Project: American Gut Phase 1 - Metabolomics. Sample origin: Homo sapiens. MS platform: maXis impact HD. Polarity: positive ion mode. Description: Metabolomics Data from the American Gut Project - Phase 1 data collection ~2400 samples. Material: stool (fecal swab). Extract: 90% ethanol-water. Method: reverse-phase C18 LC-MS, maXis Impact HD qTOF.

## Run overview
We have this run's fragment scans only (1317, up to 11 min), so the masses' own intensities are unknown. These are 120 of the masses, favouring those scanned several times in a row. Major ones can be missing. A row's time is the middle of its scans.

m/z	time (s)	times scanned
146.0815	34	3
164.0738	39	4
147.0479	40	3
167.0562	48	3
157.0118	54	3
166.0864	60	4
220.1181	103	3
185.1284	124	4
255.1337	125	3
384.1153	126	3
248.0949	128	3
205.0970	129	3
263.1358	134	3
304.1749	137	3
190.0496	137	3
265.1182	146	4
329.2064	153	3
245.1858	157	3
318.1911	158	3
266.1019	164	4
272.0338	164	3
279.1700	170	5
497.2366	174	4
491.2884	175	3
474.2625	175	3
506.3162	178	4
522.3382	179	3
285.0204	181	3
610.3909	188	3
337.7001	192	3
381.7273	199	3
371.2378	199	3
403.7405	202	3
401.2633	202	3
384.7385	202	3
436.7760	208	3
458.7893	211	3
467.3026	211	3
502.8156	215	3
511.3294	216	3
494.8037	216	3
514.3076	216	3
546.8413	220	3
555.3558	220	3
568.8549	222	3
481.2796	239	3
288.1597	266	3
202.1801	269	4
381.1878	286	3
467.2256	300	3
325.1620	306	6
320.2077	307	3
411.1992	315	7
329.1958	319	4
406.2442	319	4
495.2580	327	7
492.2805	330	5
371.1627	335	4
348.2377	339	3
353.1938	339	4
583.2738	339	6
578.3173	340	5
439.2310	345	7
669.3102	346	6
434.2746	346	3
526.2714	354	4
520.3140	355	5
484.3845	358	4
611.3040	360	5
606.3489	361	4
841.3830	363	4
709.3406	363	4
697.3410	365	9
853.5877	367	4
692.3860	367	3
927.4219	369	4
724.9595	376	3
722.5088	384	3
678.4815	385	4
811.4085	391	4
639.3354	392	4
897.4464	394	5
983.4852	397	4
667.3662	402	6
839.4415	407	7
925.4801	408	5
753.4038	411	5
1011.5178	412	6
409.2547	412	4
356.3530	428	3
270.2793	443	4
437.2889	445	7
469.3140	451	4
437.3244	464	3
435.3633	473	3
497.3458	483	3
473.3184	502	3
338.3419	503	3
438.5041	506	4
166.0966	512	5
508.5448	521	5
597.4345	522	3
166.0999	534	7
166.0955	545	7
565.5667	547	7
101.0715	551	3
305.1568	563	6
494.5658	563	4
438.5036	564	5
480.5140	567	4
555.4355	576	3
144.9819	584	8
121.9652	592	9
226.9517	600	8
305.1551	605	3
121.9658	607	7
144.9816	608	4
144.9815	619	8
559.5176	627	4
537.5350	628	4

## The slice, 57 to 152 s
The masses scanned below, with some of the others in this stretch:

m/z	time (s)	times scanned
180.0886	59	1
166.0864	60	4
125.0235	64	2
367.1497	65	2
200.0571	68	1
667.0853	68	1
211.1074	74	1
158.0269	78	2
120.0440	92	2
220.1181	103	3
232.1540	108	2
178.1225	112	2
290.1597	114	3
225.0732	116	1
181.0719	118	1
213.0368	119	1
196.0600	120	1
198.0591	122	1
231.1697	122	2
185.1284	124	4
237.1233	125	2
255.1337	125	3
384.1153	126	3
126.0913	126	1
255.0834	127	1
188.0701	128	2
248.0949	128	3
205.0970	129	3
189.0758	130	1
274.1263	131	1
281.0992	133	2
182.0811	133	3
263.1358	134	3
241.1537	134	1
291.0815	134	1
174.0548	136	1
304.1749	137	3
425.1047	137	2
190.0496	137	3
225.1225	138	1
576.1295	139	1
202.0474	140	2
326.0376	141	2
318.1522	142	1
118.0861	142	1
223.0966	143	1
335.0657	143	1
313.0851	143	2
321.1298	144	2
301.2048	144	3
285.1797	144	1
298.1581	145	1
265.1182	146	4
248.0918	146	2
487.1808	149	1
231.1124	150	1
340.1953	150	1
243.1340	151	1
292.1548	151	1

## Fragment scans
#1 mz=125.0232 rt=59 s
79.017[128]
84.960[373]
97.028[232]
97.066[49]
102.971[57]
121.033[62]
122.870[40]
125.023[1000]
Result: Tentative composition C6H5O3+.

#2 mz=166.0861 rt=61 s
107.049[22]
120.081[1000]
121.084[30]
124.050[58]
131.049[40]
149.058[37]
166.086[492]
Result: Putatively Phenylalanine (C9H11NO2, [M+H]+): NC(Cc1ccccc1)C(=O)O.
Peak formulas, by exact mass: 166.086 = C9H12NO2+ (precursor); 131.049 = C9H7O+ loss of H2O + NH3; 120.081 = C8H10N+ loss of CH2O2; 107.049 = C7H7O+ loss of C2H5NO

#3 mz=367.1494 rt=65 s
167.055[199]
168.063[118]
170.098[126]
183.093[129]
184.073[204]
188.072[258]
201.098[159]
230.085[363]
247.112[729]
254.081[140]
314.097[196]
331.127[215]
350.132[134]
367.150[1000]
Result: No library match. No formula scored well. Mass differences fit 2 H2O to 331.127.

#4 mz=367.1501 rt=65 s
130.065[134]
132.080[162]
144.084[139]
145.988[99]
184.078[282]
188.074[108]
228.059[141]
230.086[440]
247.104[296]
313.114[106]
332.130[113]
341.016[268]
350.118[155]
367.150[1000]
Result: Possibly a dimer of the ion at 184.078. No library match. No formula scored well. By mass alone: 132.080 C9H10N+, 130.065 C9H8N+. Commonly read as 130.065 (indole methylene), though other structures fit.

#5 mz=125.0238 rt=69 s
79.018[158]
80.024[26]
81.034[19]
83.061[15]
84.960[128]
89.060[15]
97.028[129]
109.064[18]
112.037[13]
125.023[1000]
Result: Tentative composition C6H5O3+.
Possible structures for C6H4O3 [M+H]+ (probability): 2,5-Furandicarboxaldehyde, O=Cc1ccc(C=O)o1 (11%); 7-oxabicyclo[4.1.0]hepta-1,3,5-triene-2,5-diol, Oc1ccc(O)c2c1O2 (4%); 2-oxopyran-4-carbaldehyde, O=Cc1ccoc(=O)c1 (4%); O=C1C=CC(O)=CC1=O (in silico) (3%); 7-oxabicyclo[4.1.0]hepta-1(6),2,4-triene-2,3-diol, Oc1ccc2c(c1O)O2 (3%); not listed (75%)
Peak formulas, by exact mass: 125.023 = C6H5O3+ (precursor); 97.028 = C5H5O2+ loss of CO; 81.034 = C5H5O+ loss of CO2; 79.018 = C5H3O+ loss of CH2O2

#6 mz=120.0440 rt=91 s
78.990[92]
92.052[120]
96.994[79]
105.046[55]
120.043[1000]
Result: The ion is C7H6NO+. A better scan would help confirm this.

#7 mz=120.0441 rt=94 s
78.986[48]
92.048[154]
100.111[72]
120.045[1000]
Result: Ion C7H6NO+, likely [M+H]+ of C7H5NO; structure open.
Peak formulas, by exact mass: 120.045 = C7H6NO+ (precursor); 92.048 = C6H6N+ loss of CO

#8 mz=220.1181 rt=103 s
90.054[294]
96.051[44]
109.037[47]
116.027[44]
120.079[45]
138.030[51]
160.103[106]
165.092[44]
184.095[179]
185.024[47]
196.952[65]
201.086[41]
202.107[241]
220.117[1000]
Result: [M+H]+ of C9H17NO5; a weak lead is pantothenic acid, CC(C)(CO)C(O)C(=O)NCCC(=O)O or something close to it.

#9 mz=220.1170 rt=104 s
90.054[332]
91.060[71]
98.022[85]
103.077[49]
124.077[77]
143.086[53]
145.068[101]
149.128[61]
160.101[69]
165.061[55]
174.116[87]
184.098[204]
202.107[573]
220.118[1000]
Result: The ion is C9H18NO5+. A better scan would help confirm this.

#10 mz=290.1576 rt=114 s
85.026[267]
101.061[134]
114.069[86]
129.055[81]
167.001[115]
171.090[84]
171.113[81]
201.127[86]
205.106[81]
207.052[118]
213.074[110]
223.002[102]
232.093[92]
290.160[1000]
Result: Tentative composition C13H24NO6+. A better scan would help confirm this.

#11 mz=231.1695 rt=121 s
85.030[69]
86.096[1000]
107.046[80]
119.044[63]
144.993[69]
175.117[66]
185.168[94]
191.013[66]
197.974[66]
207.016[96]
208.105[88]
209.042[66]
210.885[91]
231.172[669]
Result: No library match. Tentative formulas, best first: C11H23N2O3+, score 0.10. By mass alone: 86.096 C5H12N+. Commonly read as 86.096 (leucine or isoleucine immonium), though other structures fit.

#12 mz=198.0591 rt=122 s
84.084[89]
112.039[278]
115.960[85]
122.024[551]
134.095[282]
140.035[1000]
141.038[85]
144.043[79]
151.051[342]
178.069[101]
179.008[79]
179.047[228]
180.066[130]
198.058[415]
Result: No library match. No formula scored well. By mass alone: 112.039 C5H6NO2+.

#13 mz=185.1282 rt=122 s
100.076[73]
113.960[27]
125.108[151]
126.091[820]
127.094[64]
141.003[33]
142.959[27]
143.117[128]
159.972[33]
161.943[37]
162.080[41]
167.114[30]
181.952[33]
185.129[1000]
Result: Ion C9H17N2O2+, likely [M+H]+ of C9H16N2O2; structure open. A better scan would help confirm this.
Possible structures for C9H16N2O2 [M+H]+ (probability): N-[3-(2-oxopyrrolidin-1-yl)propyl]acetamide, CC(=O)NCCCN1CCCC1=O (40%); not listed (60%)
Peak formulas, by exact mass: 185.129 = C9H17N2O2+ (precursor); 143.117 = C7H15N2O+ loss of C2H2O; 126.091 = C7H12NO+ loss of C2H5NO; 125.108 = C7H13N2+ loss of C2H4O2; 100.076 = C5H10NO+ loss of C4H7NO

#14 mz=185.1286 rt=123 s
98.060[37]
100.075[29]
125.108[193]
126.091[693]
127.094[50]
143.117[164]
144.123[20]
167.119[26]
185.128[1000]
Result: Ion C9H17N2O2+, likely [M+H]+ of C9H16N2O2; structure open.
Possible structures for C9H16N2O2 [M+H]+ (probability): N-[3-(2-oxopyrrolidin-1-yl)propyl]acetamide, CC(=O)NCCCN1CCCC1=O (44%); not listed (56%)
Peak formulas, by exact mass: 185.128 = C9H17N2O2+ (precursor); 143.117 = C7H15N2O+ loss of C2H2O; 126.091 = C7H12NO+ loss of C2H5NO; 100.075 = C5H10NO+ loss of C4H7NO; 98.060 = C5H8NO+ loss of C4H9NO

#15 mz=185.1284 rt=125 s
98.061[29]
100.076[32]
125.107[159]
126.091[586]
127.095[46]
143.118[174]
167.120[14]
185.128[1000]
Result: The ion is C9H17N2O2+.
Peak formulas, by exact mass: 185.128 = C9H17N2O2+ (precursor); 143.118 = C7H15N2O+ loss of C2H2O; 126.091 = C7H12NO+ loss of C2H5NO; 125.107 = C7H13N2+ loss of C2H4O2; 100.076 = C5H10NO+ loss of C4H7NO

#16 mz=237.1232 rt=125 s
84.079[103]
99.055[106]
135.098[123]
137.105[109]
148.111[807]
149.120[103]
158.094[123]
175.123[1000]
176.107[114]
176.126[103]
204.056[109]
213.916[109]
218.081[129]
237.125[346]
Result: The ion is C12H17N2O3+. Likely class: Carboxylic acids and derivatives.
Peak formulas, by exact mass: 237.125 = C12H17N2O3+ (precursor); 176.107 = C11H14NO+ loss of CH3NO2; 175.123 = C11H15N2+ loss of CH2O3; 149.120 = C10H15N+•; 148.111 = C10H14N+ loss of C2H3NO3; 99.055 = C4H7N2O+

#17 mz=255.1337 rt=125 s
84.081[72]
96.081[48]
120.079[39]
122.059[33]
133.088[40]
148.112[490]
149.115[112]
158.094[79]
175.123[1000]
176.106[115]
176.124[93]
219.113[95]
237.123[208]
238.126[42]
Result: Tentatively pyrraline, NC(CCCCn1c(C=O)ccc1CO)C(=O)O (C12H18N2O4, [M+H]+).
Possible structures for C12H18N2O4 [M+H]+ (probability): pyrraline, NC(CCCCn1c(C=O)ccc1CO)C(=O)O (68%); NC(CCCCc1cc(CO)[nH]c1C=O)C(=O)O (4%); not listed (28%)
Peak formulas, by exact mass: 237.123 = C12H17N2O3+ loss of H2O; 219.113 = C12H15N2O2+ loss of 2 H2O; 176.106 = C11H14NO+ loss of CH5NO3; 175.123 = C11H15N2+ loss of CH4O4; 148.112 = C10H14N+; 96.081 = C6H10N+; 84.081 = C5H10N+

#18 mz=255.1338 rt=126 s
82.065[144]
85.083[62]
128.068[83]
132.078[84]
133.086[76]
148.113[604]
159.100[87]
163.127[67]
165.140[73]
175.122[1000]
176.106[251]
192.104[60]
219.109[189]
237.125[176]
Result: Tentatively pyrraline, NC(CCCCn1c(C=O)ccc1CO)C(=O)O (C12H18N2O4, [M+H]+).
Possible structures for C12H18N2O4 [M+H]+ (probability): pyrraline, NC(CCCCn1c(C=O)ccc1CO)C(=O)O (61%); NCCCCC(C(=O)O)n1c(C=O)ccc1CO (in silico) (3%); not listed (36%)
Peak formulas, by exact mass: 176.106 = C11H14NO+ loss of CH5NO3; 175.122 = C11H15N2+ loss of CH4O4; 159.100 = C8H15O3+ loss of C4H4N2O; 148.113 = C10H14N+; 133.086 = C6H13O3+; 82.065 = C5H8N+

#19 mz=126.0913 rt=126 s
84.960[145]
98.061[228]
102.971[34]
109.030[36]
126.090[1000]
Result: The ion is C7H12NO+. May be an in-source fragment.
Peak formulas, by exact mass: 126.090 = C7H12NO+ (precursor); 98.061 = C5H8NO+ loss of C2H4

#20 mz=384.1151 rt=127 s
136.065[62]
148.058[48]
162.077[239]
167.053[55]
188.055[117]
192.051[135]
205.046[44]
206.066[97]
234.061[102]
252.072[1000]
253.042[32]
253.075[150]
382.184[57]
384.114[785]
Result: C14H17N5O8, [M+H]+: S-N6-succinyladenosine or an isomer (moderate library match). O=C(O)CC(Nc1ncnc2c1ncn2C1OC(CO)C(O)C1O)C(=O)O.
Peak formulas, by exact mass: 384.114 = C14H18N5O8+ (precursor); 252.072 = C9H10N5O4+; 192.051 = C7H6N5O2+

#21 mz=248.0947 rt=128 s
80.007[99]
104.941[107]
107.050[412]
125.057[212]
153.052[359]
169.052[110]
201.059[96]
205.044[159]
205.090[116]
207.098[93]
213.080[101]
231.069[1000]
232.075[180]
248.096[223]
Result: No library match. No formula scored well. Mass differences fit NH3 to 231.069, HNCO to 205.090.

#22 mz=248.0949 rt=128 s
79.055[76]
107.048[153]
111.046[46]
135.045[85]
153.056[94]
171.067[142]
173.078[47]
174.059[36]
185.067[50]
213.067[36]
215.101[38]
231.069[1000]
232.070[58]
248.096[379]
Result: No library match. No formula scored well. Mass differences fit NH3 to 231.069. By mass alone: 79.055 C6H7+.

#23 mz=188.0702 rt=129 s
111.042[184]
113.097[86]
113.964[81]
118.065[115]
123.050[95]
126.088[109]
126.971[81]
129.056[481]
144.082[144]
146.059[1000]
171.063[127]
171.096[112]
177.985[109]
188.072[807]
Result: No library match. No formula scored well. Mass differences fit C2H2O to 146.059. By mass alone: 118.065 C8H8N+, 113.097 C7H13O+.

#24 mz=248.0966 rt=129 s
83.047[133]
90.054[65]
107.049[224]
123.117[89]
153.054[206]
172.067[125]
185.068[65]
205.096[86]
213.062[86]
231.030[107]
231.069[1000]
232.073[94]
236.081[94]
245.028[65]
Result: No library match. No formula scored well. Mass differences fit NH3 to 231.069. By mass alone: 123.117 C9H15+.

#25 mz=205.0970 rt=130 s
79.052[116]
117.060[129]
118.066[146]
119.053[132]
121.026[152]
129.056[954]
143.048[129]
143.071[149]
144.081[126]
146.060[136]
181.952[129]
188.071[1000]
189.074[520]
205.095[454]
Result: Ion C11H13N2O2+, likely [M+H]+ of C11H12N2O2; structure open. Some main peaks are unassigned, so the spectrum may be mixed.

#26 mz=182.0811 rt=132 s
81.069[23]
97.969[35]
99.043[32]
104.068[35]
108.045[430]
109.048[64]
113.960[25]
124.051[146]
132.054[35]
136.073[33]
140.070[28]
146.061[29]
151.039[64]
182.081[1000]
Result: Ion C9H12NO3+, likely [M+H]+ of C9H11NO3; structure open.
Peak formulas, by exact mass: 182.081 = C9H12NO3+ (precursor); 151.039 = C8H7O3+ loss of CH5N; 140.070 = C7H10NO2+ loss of C2H2O; 124.051 = C7H8O2+•; 108.045 = C6H6NO+ loss of C3H6O2; 99.043 = C5H7O2+ loss of C4H5NO; 81.069 = C6H9+

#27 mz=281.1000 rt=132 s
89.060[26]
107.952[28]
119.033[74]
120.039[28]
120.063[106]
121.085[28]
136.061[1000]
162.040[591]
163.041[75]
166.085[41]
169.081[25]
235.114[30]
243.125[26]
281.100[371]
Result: Tentatively 3-hydroxy-2-(7H-purin-6-ylcarbamoylamino)butanoic acid, CC(O)C(NC(=O)Nc1ncnc2nc[nH]c12)C(=O)O (C10H12N6O4, [M+H]+).
Possible structures for C10H12N6O4 [M+H]+ (probability): 3-hydroxy-2-(7H-purin-6-ylcarbamoylamino)butanoic acid, CC(O)C(NC(=O)Nc1ncnc2nc[nH]c12)C(=O)O (62%); not listed (38%)
Peak formulas, by exact mass: 281.100 = C10H13N6O4+ (precursor); 162.040 = C6H4N5O+; 136.061 = C5H6N5+

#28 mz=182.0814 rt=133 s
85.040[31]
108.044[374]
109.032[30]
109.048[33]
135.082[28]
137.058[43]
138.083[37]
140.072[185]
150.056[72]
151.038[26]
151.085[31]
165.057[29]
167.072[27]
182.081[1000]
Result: Ion C9H12NO3+, likely [M+H]+ of C9H11NO3; structure open. A better scan would help confirm this.
Peak formulas, by exact mass: 182.081 = C9H12NO3+ (precursor); 151.038 = C8H7O3+ loss of CH5N; 108.044 = C6H6NO+ loss of C3H6O2

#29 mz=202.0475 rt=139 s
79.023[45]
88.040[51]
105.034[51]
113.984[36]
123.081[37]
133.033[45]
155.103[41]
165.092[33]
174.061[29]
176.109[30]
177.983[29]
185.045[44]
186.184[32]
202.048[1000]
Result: Tentative composition C9H9NNaO3+. This ion alone may not settle the call.

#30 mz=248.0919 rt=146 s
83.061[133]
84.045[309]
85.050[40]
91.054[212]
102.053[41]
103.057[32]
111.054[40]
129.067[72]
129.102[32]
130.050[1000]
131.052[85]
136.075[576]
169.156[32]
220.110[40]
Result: The ion is C13H14NO4+. This ion alone may not settle the call.
Peak formulas, by exact mass: 136.075 = C8H10NO+; 130.050 = C5H8NO3+; 91.054 = C7H7+; 84.045 = C4H6NO+

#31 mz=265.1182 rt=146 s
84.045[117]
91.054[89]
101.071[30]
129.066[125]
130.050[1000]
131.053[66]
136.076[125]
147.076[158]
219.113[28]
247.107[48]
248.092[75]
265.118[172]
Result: Level 2: Phenylacetylglutamine | C13H16N2O4 | [M+H]+ | N=C(O)CCC(N=C(O)Cc1ccccc1)C(=O)O.
Peak formulas, by exact mass: 265.118 = C13H17N2O4+ (precursor); 248.092 = C13H14NO4+ loss of NH3; 247.107 = C13H15N2O3+ loss of H2O; 219.113 = C12H15N2O2+ loss of CH2O2; 147.076 = C5H11N2O3+; 136.076 = C8H10NO+; 130.050 = C5H8NO3+; 129.066 = C5H9N2O2+; 101.071 = C4H9N2O+; 91.054 = C7H7+ benzyl/tropylium; 84.045 = C4H6NO+

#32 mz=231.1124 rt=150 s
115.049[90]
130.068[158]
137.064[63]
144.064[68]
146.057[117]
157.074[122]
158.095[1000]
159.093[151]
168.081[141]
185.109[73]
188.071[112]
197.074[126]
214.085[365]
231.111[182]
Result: Ion C13H15N2O2+, likely [M+H]+ of C13H14N2O2; structure open.
Possible structures for C13H14N2O2 [M+H]+ (probability): Tetrahydroharman-3-carboxylic acid, CC1NC(C(=O)O)Cc2c1[nH]c1ccccc21 (31%); not listed (69%)
Peak formulas, by exact mass: 231.111 = C13H15N2O2+ (precursor); 214.085 = C13H12NO2+ loss of NH3; 188.071 = C11H10NO2+ loss of C2H5N; 168.081 = C12H10N+ loss of CH5NO2; 158.095 = C11H12N+ loss of C2H3NO2

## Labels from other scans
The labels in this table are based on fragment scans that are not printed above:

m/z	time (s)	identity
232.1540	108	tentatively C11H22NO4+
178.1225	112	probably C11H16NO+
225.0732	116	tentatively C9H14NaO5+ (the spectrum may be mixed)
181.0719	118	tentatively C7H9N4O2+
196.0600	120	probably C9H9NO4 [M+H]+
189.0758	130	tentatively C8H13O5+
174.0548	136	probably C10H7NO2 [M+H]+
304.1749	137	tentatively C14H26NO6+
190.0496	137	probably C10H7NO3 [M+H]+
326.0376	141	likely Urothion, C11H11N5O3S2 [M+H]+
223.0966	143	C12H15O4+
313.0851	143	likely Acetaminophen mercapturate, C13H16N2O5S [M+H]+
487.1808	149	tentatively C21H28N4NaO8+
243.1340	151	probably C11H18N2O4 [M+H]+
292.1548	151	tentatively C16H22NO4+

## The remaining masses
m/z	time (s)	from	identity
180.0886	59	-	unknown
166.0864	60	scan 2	putatively Phenylalanine, C9H11NO2 [M+H]+
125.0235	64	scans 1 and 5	tentatively C6H5O3+
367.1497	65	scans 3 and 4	unknown
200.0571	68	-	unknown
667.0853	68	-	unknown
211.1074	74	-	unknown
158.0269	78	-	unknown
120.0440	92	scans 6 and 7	probably C7H5NO [M+H]+
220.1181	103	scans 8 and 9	tentatively pantothenic acid or an isomer, C9H17NO5 [M+H]+
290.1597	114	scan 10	tentatively C13H24NO6+
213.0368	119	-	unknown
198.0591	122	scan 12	unknown
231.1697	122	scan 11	unknown
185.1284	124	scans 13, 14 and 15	probably C9H16N2O2 [M+H]+
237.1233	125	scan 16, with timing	probably [M+H-H2O]+ of the molecule that gives 255.1337 (tentatively pyrraline)
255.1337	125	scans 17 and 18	tentatively pyrraline, C12H18N2O4 [M+H]+
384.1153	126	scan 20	tentatively S-N6-succinyladenosine or an isomer, C14H17N5O8 [M+H]+
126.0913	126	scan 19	C7H12NO+
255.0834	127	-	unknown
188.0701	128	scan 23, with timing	probably [M+H-NH3]+ of the molecule that gives 205.0970 (C11H12N2O2)
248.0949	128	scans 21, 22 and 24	unknown
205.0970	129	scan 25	probably C11H12N2O2 [M+H]+ (the spectrum may be mixed)
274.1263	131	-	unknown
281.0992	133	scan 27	tentatively 3-hydroxy-2-(7H-purin-6-ylcarbamoylamino)butanoic acid, C10H12N6O4 [M+H]+
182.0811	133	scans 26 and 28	probably C9H11NO3 [M+H]+
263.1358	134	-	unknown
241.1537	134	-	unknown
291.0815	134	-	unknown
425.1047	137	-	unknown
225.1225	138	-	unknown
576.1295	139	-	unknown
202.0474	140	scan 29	tentatively C9H9NNaO3+
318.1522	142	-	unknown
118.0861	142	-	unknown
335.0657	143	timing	probably [M+Na]+ of the molecule that gives 313.0851 (likely Acetaminophen mercapturate)
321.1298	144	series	probably a PEG-type polymer or detergent, in a series 44.026 Da apart in neutral mass
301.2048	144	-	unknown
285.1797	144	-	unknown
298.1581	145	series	probably a PEG-type polymer or detergent, in a series 44.026 Da apart in neutral mass
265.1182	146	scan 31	putatively Phenylacetylglutamine, C13H16N2O4 [M+H]+
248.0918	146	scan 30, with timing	probably [M+H-NH3]+ of the molecule that gives 265.1182 (putatively Phenylacetylglutamine)
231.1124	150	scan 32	probably C13H14N2O2 [M+H]+
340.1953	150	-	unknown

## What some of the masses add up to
- At 125 s, 2 masses probably come from one molecule, tentatively pyrraline (C12H18N2O4): 255.1337 [M+H]+ and 237.1233 [M+H-H2O]+.
- At 129 s, 2 masses probably come from one molecule, C11H12N2O2: 205.0970 [M+H]+ and 188.0701 [M+H-NH3]+.
- At 143 s, 2 masses probably come from one molecule, likely Acetaminophen mercapturate (C13H16N2O5S): 313.0851 [M+H]+ and 335.0657 [M+Na]+.
- At 146 s, 2 masses probably come from one molecule, putatively Phenylacetylglutamine (C13H16N2O4): 265.1182 [M+H]+ and 248.0918 [M+H-NH3]+.